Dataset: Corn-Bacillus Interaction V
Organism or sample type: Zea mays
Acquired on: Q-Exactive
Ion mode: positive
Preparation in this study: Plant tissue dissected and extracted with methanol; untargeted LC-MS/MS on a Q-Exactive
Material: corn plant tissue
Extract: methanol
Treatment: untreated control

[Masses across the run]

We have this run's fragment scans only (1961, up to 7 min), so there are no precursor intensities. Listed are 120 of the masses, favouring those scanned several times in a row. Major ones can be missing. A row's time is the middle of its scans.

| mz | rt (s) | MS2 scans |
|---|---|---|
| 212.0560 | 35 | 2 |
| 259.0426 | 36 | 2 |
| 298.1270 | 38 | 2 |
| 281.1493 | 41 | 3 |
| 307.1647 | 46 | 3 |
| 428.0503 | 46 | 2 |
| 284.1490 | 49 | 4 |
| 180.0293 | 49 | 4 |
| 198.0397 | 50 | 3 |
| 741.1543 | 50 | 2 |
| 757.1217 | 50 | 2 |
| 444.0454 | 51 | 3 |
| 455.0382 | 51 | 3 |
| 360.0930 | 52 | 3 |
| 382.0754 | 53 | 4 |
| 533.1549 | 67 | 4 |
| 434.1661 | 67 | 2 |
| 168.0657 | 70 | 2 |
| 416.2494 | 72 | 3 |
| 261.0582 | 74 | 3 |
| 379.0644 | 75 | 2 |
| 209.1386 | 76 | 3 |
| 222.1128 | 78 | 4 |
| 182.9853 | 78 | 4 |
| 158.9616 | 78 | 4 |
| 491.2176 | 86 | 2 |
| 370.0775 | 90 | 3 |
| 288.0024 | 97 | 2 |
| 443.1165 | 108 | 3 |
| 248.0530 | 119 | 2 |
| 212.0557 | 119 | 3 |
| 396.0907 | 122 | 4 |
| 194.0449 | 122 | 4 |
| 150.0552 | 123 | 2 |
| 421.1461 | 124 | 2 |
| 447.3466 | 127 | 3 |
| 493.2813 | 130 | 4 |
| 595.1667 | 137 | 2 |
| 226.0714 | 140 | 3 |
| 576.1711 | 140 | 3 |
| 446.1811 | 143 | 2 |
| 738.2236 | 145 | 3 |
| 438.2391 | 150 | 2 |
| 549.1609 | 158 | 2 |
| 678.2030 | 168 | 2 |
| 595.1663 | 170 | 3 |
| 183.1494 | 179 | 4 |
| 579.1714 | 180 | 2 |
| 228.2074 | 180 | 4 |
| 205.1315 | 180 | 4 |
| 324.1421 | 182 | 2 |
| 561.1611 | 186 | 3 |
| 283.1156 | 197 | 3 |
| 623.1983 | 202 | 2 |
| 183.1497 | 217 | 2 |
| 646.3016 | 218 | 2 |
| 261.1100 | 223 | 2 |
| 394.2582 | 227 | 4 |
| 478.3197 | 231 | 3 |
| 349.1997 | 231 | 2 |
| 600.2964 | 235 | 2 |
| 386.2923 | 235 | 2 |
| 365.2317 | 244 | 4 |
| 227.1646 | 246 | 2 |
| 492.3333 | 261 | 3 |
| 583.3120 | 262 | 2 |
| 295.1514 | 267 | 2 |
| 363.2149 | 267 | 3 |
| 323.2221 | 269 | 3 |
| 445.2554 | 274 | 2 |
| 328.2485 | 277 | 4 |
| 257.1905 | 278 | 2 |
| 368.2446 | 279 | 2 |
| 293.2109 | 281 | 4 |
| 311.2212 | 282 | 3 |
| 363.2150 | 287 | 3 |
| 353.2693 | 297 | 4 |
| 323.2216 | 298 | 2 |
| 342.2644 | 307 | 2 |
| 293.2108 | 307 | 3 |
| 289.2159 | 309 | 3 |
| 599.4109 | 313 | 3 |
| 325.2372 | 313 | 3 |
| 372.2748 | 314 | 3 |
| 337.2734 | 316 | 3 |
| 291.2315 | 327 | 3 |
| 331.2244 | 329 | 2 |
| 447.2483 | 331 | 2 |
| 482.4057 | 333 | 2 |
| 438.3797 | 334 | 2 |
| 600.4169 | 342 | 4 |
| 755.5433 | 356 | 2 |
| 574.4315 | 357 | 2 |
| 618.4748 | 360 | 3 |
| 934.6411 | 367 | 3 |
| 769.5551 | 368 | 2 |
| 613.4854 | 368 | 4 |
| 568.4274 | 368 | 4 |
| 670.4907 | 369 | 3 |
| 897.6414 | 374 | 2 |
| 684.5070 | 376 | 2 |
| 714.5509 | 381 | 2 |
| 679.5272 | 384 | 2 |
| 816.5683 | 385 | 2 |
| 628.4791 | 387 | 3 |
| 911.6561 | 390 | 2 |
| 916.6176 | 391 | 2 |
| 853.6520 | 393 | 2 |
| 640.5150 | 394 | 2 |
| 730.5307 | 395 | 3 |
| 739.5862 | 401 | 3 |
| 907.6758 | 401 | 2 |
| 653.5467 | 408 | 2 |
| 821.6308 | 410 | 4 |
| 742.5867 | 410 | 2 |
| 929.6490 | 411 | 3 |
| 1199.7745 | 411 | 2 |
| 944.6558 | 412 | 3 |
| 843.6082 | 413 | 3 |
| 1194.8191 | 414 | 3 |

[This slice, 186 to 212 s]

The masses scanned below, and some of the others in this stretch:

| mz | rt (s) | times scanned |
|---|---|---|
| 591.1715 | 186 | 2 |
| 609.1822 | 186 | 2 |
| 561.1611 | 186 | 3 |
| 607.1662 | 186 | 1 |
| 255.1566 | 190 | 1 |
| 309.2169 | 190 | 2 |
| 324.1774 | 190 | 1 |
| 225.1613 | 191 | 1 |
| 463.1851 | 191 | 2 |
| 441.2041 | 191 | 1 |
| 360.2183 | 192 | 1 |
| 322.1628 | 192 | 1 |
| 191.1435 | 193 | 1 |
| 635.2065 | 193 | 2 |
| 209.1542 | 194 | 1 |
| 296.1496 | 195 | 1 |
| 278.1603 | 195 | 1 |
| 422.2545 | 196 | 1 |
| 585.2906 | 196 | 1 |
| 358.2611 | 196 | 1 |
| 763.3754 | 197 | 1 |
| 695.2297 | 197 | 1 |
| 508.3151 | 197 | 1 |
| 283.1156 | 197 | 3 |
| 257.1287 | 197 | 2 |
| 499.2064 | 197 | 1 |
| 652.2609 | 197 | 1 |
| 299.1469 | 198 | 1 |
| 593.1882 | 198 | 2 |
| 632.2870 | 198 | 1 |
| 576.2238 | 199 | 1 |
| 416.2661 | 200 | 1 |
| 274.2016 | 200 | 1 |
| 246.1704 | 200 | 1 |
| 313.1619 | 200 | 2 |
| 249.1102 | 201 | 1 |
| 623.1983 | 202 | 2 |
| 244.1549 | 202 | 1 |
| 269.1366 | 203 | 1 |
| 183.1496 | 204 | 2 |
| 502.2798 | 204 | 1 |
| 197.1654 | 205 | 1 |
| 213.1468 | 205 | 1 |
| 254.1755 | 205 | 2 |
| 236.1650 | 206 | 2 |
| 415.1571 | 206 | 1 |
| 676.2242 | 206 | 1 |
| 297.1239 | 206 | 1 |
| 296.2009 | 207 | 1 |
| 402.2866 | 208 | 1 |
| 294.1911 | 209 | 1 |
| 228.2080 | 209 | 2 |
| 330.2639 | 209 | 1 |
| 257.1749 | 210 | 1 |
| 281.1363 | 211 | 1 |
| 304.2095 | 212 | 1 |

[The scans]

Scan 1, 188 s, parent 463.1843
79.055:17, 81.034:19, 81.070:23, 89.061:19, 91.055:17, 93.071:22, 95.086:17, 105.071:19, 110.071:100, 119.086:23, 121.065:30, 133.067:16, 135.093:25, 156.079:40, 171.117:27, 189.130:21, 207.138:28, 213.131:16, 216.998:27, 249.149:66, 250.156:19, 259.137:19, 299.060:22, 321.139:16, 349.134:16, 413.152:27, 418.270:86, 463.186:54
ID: Tentatively Diferuloyl putrescine, COc1cc(C=CC(=O)NCCCCNC(=O)C=Cc2ccc(O)c(OC)c2)ccc1O (C24H28N2O6, [M+Na]+). This ion alone may not settle the call. Estimated probability 0.53.
Annotated peaks:
79.055 = C6H7+
81.034 = C5H5O+
81.070 = C6H9+
91.055 = C7H7+
93.071 = C7H9+
95.086 = C7H11+
119.086 = C9H11+
121.065 = C8H9O+
156.079 = C9H11NNa+
171.117 = C13H15+
207.138 = C13H19O2+
249.149 = C15H21O3+
250.156 = C16H21NNa+
259.137 = C19H17N+•
321.139 = C23H17N2+
463.186 = C24H28N2NaO6+ (precursor)

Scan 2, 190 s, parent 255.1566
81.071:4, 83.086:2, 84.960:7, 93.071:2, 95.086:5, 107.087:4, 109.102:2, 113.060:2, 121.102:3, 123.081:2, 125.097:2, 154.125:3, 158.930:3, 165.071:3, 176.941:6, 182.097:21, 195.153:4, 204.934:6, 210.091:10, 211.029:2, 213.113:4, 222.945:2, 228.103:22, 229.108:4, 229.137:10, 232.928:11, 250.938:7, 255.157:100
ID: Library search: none. No formula scored well. Low-mass fragments fit 83.086 C6H11+.

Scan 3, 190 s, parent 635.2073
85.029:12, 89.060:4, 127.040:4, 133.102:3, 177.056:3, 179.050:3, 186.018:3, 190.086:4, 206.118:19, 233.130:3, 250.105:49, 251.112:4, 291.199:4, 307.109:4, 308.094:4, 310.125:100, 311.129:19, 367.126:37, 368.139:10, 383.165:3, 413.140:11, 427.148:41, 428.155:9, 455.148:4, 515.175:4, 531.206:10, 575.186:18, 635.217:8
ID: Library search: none. No formula scored well. Neutral losses: C2H4O2 to 575.186. Low-mass fragments fit 85.029 C4H5O2+.

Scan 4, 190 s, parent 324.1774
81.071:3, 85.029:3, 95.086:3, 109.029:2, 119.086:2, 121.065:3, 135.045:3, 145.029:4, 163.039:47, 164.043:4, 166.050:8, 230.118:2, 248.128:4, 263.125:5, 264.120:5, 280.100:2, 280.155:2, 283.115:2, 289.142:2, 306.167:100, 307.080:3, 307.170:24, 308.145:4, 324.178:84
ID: Tentative composition C15H27NNaO5+. Estimated probability 0.78.
Annotated peaks:
163.039 = C9H7O3+
166.050 = C8H8NO3+
263.125 = C13H20NaO4+ (C2H7NO lost)
264.120 = C12H19NNaO4+ (C3H8O lost)
306.167 = C15H25NNaO4+ (H2O lost)
324.178 = C15H27NNaO5+ (precursor)

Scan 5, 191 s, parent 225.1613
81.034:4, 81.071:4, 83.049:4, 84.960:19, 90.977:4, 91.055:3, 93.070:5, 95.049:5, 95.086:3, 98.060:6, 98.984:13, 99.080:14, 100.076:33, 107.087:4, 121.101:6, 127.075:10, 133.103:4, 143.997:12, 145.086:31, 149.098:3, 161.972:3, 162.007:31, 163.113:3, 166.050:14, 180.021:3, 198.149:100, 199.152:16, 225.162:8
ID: Tentative composition C12H21N2O2+. Estimated probability 0.53.
Annotated peaks:
83.049 = C5H7O+
93.070 = C7H9+
95.049 = C6H7O+
98.060 = C5H8NO+
99.080 = C6H11O+
100.076 = C5H10NO+
121.101 = C9H13+
127.075 = C7H11O2+ (C5H10N2 lost)
198.149 = C11H20NO2+ (HCN lost)
225.162 = C12H21N2O2+ (precursor)

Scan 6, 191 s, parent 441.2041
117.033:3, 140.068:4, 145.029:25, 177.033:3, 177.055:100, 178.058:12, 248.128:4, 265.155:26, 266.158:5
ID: Elutes with scan 1, and together they fit one molecule, C24H28N2O6, as [M+Na]+ there and [M+H]+ here. C24H28N2O6, seen as [M+H]+. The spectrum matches Diferuloyl putrescine, COc1cc(C=CC(=O)NCCCCNC(=O)C=Cc2ccc(O)c(OC)c2)ccc1O (MSI level 2). Belongs to Phenols.
Annotated peaks:
117.033 = C8H5O+
145.029 = C9H5O2+
177.055 = C10H9O3+ feruloyl acylium
248.128 = C14H18NO3+
265.155 = C14H21N2O3+

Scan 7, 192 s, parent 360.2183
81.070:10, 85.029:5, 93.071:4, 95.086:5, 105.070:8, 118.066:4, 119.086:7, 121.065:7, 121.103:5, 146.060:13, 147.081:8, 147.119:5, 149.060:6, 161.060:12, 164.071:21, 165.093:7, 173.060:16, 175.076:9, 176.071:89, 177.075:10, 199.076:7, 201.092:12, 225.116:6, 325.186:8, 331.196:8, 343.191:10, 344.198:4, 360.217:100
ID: Tentative composition C21H30NO4+. This scan alone may not settle the call. Estimated probability 0.63.
Annotated peaks:
81.070 = C6H9+
85.029 = C4H5O2+
93.071 = C7H9+
95.086 = C7H11+
105.070 = C8H9+
119.086 = C9H11+
121.065 = C8H9O+
146.060 = C9H8NO+
147.081 = C10H11O+
149.060 = C9H9O2+
161.060 = C10H9O2+
164.071 = C9H10NO2+
173.060 = C11H9O2+
175.076 = C11H11O2+
176.071 = C10H10NO2+
199.076 = C13H11O2+
201.092 = C13H13O2+
343.191 = C21H27O4+ (NH3 lost)
360.217 = C21H30NO4+ (precursor)

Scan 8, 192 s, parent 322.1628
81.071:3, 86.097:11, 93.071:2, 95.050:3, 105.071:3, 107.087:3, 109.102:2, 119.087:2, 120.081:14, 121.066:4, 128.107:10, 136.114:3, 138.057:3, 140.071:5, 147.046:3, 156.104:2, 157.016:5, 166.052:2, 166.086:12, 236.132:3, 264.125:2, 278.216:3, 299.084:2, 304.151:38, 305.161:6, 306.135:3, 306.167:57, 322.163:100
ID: Tentative composition C15H25NNaO5+. Estimated probability 0.51.
Annotated peaks:
81.071 = C6H9+
86.097 = C5H12N+
95.050 = C6H7O+
120.081 = C8H10N+
128.107 = C7H14NO+
140.071 = C7H10NO2+
166.086 = C9H12NO2+
304.151 = C15H23NNaO4+ (H2O lost)
305.161 = C15H24NNaO4+•
322.163 = C15H25NNaO5+ (precursor)

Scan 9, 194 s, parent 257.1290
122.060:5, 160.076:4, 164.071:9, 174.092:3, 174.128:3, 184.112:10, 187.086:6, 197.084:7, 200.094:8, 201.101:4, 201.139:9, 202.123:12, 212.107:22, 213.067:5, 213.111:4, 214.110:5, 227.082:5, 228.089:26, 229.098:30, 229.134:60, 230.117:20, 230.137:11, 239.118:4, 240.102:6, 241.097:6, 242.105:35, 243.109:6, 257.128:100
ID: The ion is C15H17N2O2+. Estimated probability 1.00.
Annotated peaks:
122.060 = C7H8NO+
160.076 = C10H10NO+ (C5H7NO lost)
164.071 = C9H10NO2+ (C6H7N lost)
174.092 = C11H12NO+ (C4H5NO lost)
174.128 = C12H16N+ (C3HNO2 lost)
184.112 = C13H14N+ (C2H3NO2 lost)
187.086 = C11H11N2O+ (C4H6O lost)
197.084 = C13H11NO+•
200.094 = C12H12N2O+•
201.139 = C13H17N2+ (C2O2 lost)
202.123 = C13H16NO+ (C2HNO lost)
212.107 = C14H14NO+ (CH3NO lost)
213.067 = C12H9N2O2+ (C3H8 lost)
227.082 = C13H11N2O2+ (C2H6 lost)
228.089 = C13H12N2O2+•
229.098 = C13H13N2O2+ (C2H4 lost)
229.134 = C14H17N2O+ (CO lost)
230.117 = C14H16NO2+ (HCN lost)
239.118 = C15H15N2O+ (H2O lost)
240.102 = C15H14NO2+ (NH3 lost)
241.097 = C14H13N2O2+ (CH4 lost)
242.105 = C14H14N2O2+•
257.128 = C15H17N2O2+ (precursor)

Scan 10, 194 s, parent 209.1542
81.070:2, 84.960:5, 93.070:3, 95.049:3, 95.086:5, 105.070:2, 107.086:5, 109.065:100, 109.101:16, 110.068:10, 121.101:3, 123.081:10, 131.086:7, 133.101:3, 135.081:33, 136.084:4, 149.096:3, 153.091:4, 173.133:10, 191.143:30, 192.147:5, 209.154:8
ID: Ion C13H21O2+, likely [M+H]+ of C13H20O2; structure open. Estimated probability 0.85.
Annotated peaks:
95.086 = C7H11+
107.086 = C8H11+
109.065 = C7H9O+
109.101 = C8H13+
123.081 = C8H11O+ (C5H10O lost)
131.086 = C10H11+
135.081 = C9H11O+ (C4H10O lost)
153.091 = C9H13O2+ (C4H8 lost)
173.133 = C13H17+ (2 H2O lost)
191.143 = C13H19O+ (H2O lost)
209.154 = C13H21O2+ (precursor)

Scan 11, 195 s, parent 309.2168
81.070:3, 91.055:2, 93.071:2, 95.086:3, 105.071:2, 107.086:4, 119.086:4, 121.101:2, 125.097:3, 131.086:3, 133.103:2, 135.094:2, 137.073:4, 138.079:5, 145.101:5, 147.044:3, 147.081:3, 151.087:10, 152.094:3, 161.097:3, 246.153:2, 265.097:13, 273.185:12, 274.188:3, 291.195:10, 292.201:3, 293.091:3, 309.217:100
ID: Tentative composition C17H29N2O3+. This scan alone may not settle the call.

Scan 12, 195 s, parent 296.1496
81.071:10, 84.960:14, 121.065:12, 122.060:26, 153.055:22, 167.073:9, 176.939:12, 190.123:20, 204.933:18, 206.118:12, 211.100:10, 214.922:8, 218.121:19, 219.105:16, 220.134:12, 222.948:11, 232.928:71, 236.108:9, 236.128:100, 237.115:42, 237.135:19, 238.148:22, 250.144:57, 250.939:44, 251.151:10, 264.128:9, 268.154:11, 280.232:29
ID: Ion C15H22NO5+, likely [M+H]+ of C15H21NO5; structure open. Estimated probability 0.75.
Annotated peaks:
81.071 = C6H9+
121.065 = C8H9O+
122.060 = C7H8NO+
153.055 = C8H9O3+
190.123 = C12H16NO+
206.118 = C12H16NO2+ (C3H6O3 lost)
220.134 = C13H18NO2+ (C2H4O3 lost)
236.128 = C13H18NO3+ (C2H4O2 lost)
237.135 = C13H19NO3+•
250.144 = C14H20NO3+ (CH2O2 lost)
251.151 = C14H21NO3+•
268.154 = C14H22NO4+ (CO lost)

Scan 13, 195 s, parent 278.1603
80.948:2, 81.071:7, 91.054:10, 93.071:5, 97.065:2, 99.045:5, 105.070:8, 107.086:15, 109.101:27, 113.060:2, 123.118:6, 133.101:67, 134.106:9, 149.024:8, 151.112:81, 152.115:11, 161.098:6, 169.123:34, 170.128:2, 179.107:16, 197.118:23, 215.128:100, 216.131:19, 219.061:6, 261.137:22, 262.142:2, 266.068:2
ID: Ion C12H24NO6+, likely [M+NH4]+ of C12H20O6; structure open. Estimated probability 0.97.
Annotated peaks:
81.071 = C6H9+
91.054 = C7H7+
93.071 = C7H9+
99.045 = C5H7O2+
105.070 = C8H9+
107.086 = C8H11+
109.101 = C8H13+
133.101 = C10H13+
149.024 = C8H5O3+
151.112 = C10H15O+
169.123 = C10H17O2+
179.107 = C11H15O2+
197.118 = C11H17O3+
215.128 = C11H19O4+ (CH5NO2 lost)

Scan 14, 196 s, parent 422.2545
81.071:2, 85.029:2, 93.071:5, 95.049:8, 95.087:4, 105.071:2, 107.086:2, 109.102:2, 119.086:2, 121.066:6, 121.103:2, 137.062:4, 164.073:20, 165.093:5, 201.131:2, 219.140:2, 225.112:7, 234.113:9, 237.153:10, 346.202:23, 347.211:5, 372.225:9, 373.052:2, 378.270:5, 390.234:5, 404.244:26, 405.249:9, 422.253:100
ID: Tentative composition C23H36NO6+. Estimated probability 0.86.
Annotated peaks:
81.071 = C6H9+
85.029 = C4H5O2+
93.071 = C7H9+
95.049 = C6H7O+
95.087 = C7H11+
105.071 = C8H9+
107.086 = C8H11+
109.102 = C8H13+
119.086 = C9H11+
225.112 = C12H17O4+
234.113 = C13H16NO3+
346.202 = C20H28NO4+ (C3H8O2 lost)
347.211 = C20H29NO4+•
404.244 = C23H34NO5+ (H2O lost)
422.253 = C23H36NO6+ (precursor)

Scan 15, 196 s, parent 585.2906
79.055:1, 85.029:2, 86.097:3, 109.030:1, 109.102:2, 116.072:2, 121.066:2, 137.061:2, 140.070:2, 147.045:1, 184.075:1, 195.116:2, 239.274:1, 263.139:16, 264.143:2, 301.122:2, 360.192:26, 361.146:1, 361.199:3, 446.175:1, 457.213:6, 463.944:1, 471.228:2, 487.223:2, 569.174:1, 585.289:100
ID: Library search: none. No formula scored well. Low-mass fragments fit 137.061 C8H9O2+, 121.066 C8H9O+, 116.072 C5H10NO2+, 109.102 C8H13+, 86.097 C5H12N+, 85.029 C4H5O2+.

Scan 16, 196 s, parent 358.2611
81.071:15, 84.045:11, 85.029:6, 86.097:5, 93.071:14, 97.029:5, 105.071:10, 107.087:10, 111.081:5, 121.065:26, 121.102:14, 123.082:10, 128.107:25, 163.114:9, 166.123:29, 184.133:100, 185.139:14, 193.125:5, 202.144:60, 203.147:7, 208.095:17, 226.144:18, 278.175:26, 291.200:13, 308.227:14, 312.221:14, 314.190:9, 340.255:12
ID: Tentative composition C19H36NO5+. Estimated probability 0.61.
Annotated peaks:
81.071 = C6H9+
84.045 = C4H6NO+
85.029 = C4H5O2+
86.097 = C5H12N+
93.071 = C7H9+
97.029 = C5H5O2+
105.071 = C8H9+
111.081 = C7H11O+
121.065 = C8H9O+
128.107 = C7H14NO+
166.123 = C10H16NO+
184.133 = C10H18NO2+
202.144 = C10H20NO3+
226.144 = C12H20NO3+
278.175 = C16H24NO3+

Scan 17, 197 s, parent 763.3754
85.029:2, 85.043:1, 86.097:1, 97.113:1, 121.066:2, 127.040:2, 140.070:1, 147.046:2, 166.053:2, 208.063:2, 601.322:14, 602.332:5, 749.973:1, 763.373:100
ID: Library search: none. No formula scored well. Neutral losses: C6H10O5 to 601.322. Low-mass fragments fit 127.040 C6H7O3+, 121.066 C8H9O+, 86.097 C5H12N+, 85.029 C4H5O2+.

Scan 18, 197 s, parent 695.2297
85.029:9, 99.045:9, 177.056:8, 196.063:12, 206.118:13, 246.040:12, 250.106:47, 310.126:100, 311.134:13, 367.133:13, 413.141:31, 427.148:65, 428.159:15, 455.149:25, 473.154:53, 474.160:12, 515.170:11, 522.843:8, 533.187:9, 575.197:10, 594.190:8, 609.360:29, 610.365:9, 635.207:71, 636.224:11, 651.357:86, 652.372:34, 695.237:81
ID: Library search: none. No formula scored well. Neutral losses: C2H4O2 to 635.207. Low-mass fragments fit 99.045 C5H7O2+, 85.029 C4H5O2+.

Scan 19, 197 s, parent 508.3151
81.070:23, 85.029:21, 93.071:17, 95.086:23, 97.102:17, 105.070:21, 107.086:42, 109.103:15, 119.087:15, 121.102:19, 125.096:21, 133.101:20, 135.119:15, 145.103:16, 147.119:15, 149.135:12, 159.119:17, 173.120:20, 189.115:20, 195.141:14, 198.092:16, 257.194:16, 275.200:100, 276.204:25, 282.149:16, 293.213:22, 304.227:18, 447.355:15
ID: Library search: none. No formula scored well. Low-mass fragments fit 133.101 C10H13+, 121.102 C9H13+, 107.086 C8H11+, 105.070 C8H9+, 97.102 C7H13+, 95.086 C7H11+, 93.071 C7H9+, 85.029 C4H5O2+, 81.070 C6H9+.

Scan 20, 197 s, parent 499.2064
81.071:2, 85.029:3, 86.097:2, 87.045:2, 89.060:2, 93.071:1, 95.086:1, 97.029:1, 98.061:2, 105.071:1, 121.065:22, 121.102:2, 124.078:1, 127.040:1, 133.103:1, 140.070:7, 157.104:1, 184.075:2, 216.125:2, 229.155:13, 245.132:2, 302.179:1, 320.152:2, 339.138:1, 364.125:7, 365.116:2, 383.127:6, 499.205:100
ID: Tentative composition C24H32N2NaO8+. This ion alone may not settle the call. Estimated probability 0.66.
Annotated peaks:
81.071 = C6H9+
85.029 = C4H5O2+
86.097 = C5H12N+
87.045 = C4H7O2+
89.060 = C4H9O2+
93.071 = C7H9+
95.086 = C7H11+
97.029 = C5H5O2+
98.061 = C5H8NO+
105.071 = C8H9+
121.065 = C8H9O+
127.040 = C6H7O3+
140.070 = C7H10NO2+
184.075 = C12H10NO+
229.155 = C11H21N2O3+
245.132 = C19H17+
499.205 = C24H32N2NaO8+ (precursor)

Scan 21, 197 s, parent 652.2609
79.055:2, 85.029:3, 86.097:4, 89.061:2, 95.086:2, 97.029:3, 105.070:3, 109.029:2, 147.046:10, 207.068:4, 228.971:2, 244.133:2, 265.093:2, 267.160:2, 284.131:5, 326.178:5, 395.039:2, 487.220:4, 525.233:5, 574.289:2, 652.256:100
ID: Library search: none. No formula scored well. Low-mass fragments fit 109.029 C6H5O2+, 105.070 C8H9+, 97.029 C5H5O2+, 95.086 C7H11+, 89.061 C4H9O2+, 86.097 C5H12N+, 85.029 C4H5O2+, 79.055 C6H7+. Commonly read as 89.061 (polyethylene glycol unit), 86.097 (leucine or isoleucine immonium), though other structures fit.

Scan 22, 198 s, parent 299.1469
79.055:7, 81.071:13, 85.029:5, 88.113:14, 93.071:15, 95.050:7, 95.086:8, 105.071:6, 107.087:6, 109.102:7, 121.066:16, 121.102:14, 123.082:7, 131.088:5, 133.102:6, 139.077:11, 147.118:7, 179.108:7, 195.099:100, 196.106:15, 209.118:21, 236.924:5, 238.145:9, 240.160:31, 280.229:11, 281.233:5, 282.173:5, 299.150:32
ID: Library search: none. No formula scored well. Low-mass fragments fit 123.082 C8H11O+, 121.102 C9H13+, 109.102 C8H13+, 107.087 C8H11+, 95.086 C7H11+, 95.050 C6H7O+, 93.071 C7H9+, 88.113 C5H14N+, 81.071 C6H9+, 79.055 C6H7+.

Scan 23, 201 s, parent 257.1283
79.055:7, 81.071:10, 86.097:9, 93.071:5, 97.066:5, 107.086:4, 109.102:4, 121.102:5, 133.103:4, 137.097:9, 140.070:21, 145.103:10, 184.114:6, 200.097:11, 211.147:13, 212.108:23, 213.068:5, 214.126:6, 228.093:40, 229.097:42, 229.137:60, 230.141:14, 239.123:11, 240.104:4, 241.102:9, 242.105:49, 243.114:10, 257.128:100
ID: The ion is C15H17N2O2+. This scan alone may not settle the call.

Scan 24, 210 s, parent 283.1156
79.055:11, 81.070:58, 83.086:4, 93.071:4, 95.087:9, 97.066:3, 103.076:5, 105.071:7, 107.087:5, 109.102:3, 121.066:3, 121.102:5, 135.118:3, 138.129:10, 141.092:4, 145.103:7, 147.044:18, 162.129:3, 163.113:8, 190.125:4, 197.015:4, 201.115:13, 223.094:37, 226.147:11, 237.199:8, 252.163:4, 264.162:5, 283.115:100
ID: This mass peaks at the same time as that of scan 13, and the two masses fit one molecule, C12H20O6, as [M+NH4]+ there and [M+Na]+ here. The ion is then C12H20NaO6+.
Annotated peaks:
79.055 = C6H7+
81.070 = C6H9+
83.086 = C6H11+
93.071 = C7H9+
95.087 = C7H11+
97.066 = C6H9O+
103.076 = C5H11O2+
105.071 = C8H9+
107.087 = C8H11+
109.102 = C8H13+
121.102 = C9H13+
147.044 = C9H7O2+
223.094 = C10H16NaO4+ (C2H4O2 lost)
283.115 = C12H20NaO6+ (precursor)

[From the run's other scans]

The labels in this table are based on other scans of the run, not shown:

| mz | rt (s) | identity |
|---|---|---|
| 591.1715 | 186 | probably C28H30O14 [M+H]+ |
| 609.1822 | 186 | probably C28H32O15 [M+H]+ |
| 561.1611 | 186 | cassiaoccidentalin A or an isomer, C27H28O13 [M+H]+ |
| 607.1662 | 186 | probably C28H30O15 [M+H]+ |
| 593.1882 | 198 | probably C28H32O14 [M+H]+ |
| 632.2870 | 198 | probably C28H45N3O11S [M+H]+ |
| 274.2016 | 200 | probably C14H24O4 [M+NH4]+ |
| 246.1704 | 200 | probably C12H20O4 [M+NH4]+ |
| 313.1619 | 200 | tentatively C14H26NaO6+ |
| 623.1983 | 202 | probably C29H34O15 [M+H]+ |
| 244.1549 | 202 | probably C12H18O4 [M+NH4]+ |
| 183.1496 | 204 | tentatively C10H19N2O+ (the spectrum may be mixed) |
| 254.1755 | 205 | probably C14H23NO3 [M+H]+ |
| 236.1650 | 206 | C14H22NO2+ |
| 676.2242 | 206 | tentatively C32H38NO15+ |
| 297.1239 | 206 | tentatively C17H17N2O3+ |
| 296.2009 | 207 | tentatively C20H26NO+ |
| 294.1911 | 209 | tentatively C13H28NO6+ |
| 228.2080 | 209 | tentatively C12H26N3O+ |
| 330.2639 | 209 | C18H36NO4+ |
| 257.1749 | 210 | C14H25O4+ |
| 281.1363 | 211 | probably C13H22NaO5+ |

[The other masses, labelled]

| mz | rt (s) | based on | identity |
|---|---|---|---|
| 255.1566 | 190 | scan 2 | unknown |
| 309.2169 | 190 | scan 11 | tentatively C17H29N2O3+ |
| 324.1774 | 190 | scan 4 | tentatively C15H27NNaO5+ |
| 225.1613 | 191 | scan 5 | tentatively C12H21N2O2+ |
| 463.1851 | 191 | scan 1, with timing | probably [M+Na]+ of the molecule that gives 441.2041 (putatively Diferuloyl putrescine) |
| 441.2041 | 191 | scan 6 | putatively Diferuloyl putrescine, C24H28N2O6 [M+H]+ |
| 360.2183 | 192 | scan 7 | tentatively C21H30NO4+ |
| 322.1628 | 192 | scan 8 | tentatively C15H25NNaO5+ |
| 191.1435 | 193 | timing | probably [M+H-H2O]+ of the molecule that gives 209.1542 (C13H20O2) |
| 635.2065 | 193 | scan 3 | unknown |
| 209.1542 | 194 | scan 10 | probably C13H20O2 [M+H]+ |
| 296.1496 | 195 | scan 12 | probably C15H21NO5 [M+H]+ |
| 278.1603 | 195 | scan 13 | probably C12H20O6 [M+NH4]+ |
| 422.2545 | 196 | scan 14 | tentatively C23H36NO6+ |
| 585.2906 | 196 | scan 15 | unknown |
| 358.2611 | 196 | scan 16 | tentatively C19H36NO5+ |
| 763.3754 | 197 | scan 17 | unknown |
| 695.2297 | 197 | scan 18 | unknown |
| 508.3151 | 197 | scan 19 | unknown |
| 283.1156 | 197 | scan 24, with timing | probably [M+Na]+ of the molecule that gives 278.1603 (C12H20O6) |
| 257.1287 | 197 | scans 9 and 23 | C15H17N2O2+ |
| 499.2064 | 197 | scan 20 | tentatively C24H32N2NaO8+ |
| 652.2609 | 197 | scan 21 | unknown |
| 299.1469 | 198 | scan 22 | unknown |
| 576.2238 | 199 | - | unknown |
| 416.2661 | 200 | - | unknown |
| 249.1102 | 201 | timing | probably [M+Na]+ of the molecule that gives 244.1549 (C12H18O4) |
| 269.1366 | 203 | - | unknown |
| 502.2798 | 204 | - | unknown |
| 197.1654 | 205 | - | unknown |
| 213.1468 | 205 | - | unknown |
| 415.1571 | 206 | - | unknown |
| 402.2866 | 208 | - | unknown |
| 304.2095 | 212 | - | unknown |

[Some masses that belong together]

- At 191 s, 2 masses probably come from one molecule, putatively Diferuloyl putrescine (C24H28N2O6): 441.2041 [M+H]+ and 463.1851 [M+Na]+.
- At 194 s, 2 masses probably come from one molecule, C13H20O2: 209.1542 [M+H]+ and 191.1435 [M+H-H2O]+.
- At 195 s, 2 masses probably come from one molecule, C12H20O6: 278.1603 [M+NH4]+ and 283.1156 [M+Na]+.
- At 202 s, 2 masses probably come from one molecule, C12H18O4: 244.1549 [M+NH4]+ and 249.1102 [M+Na]+.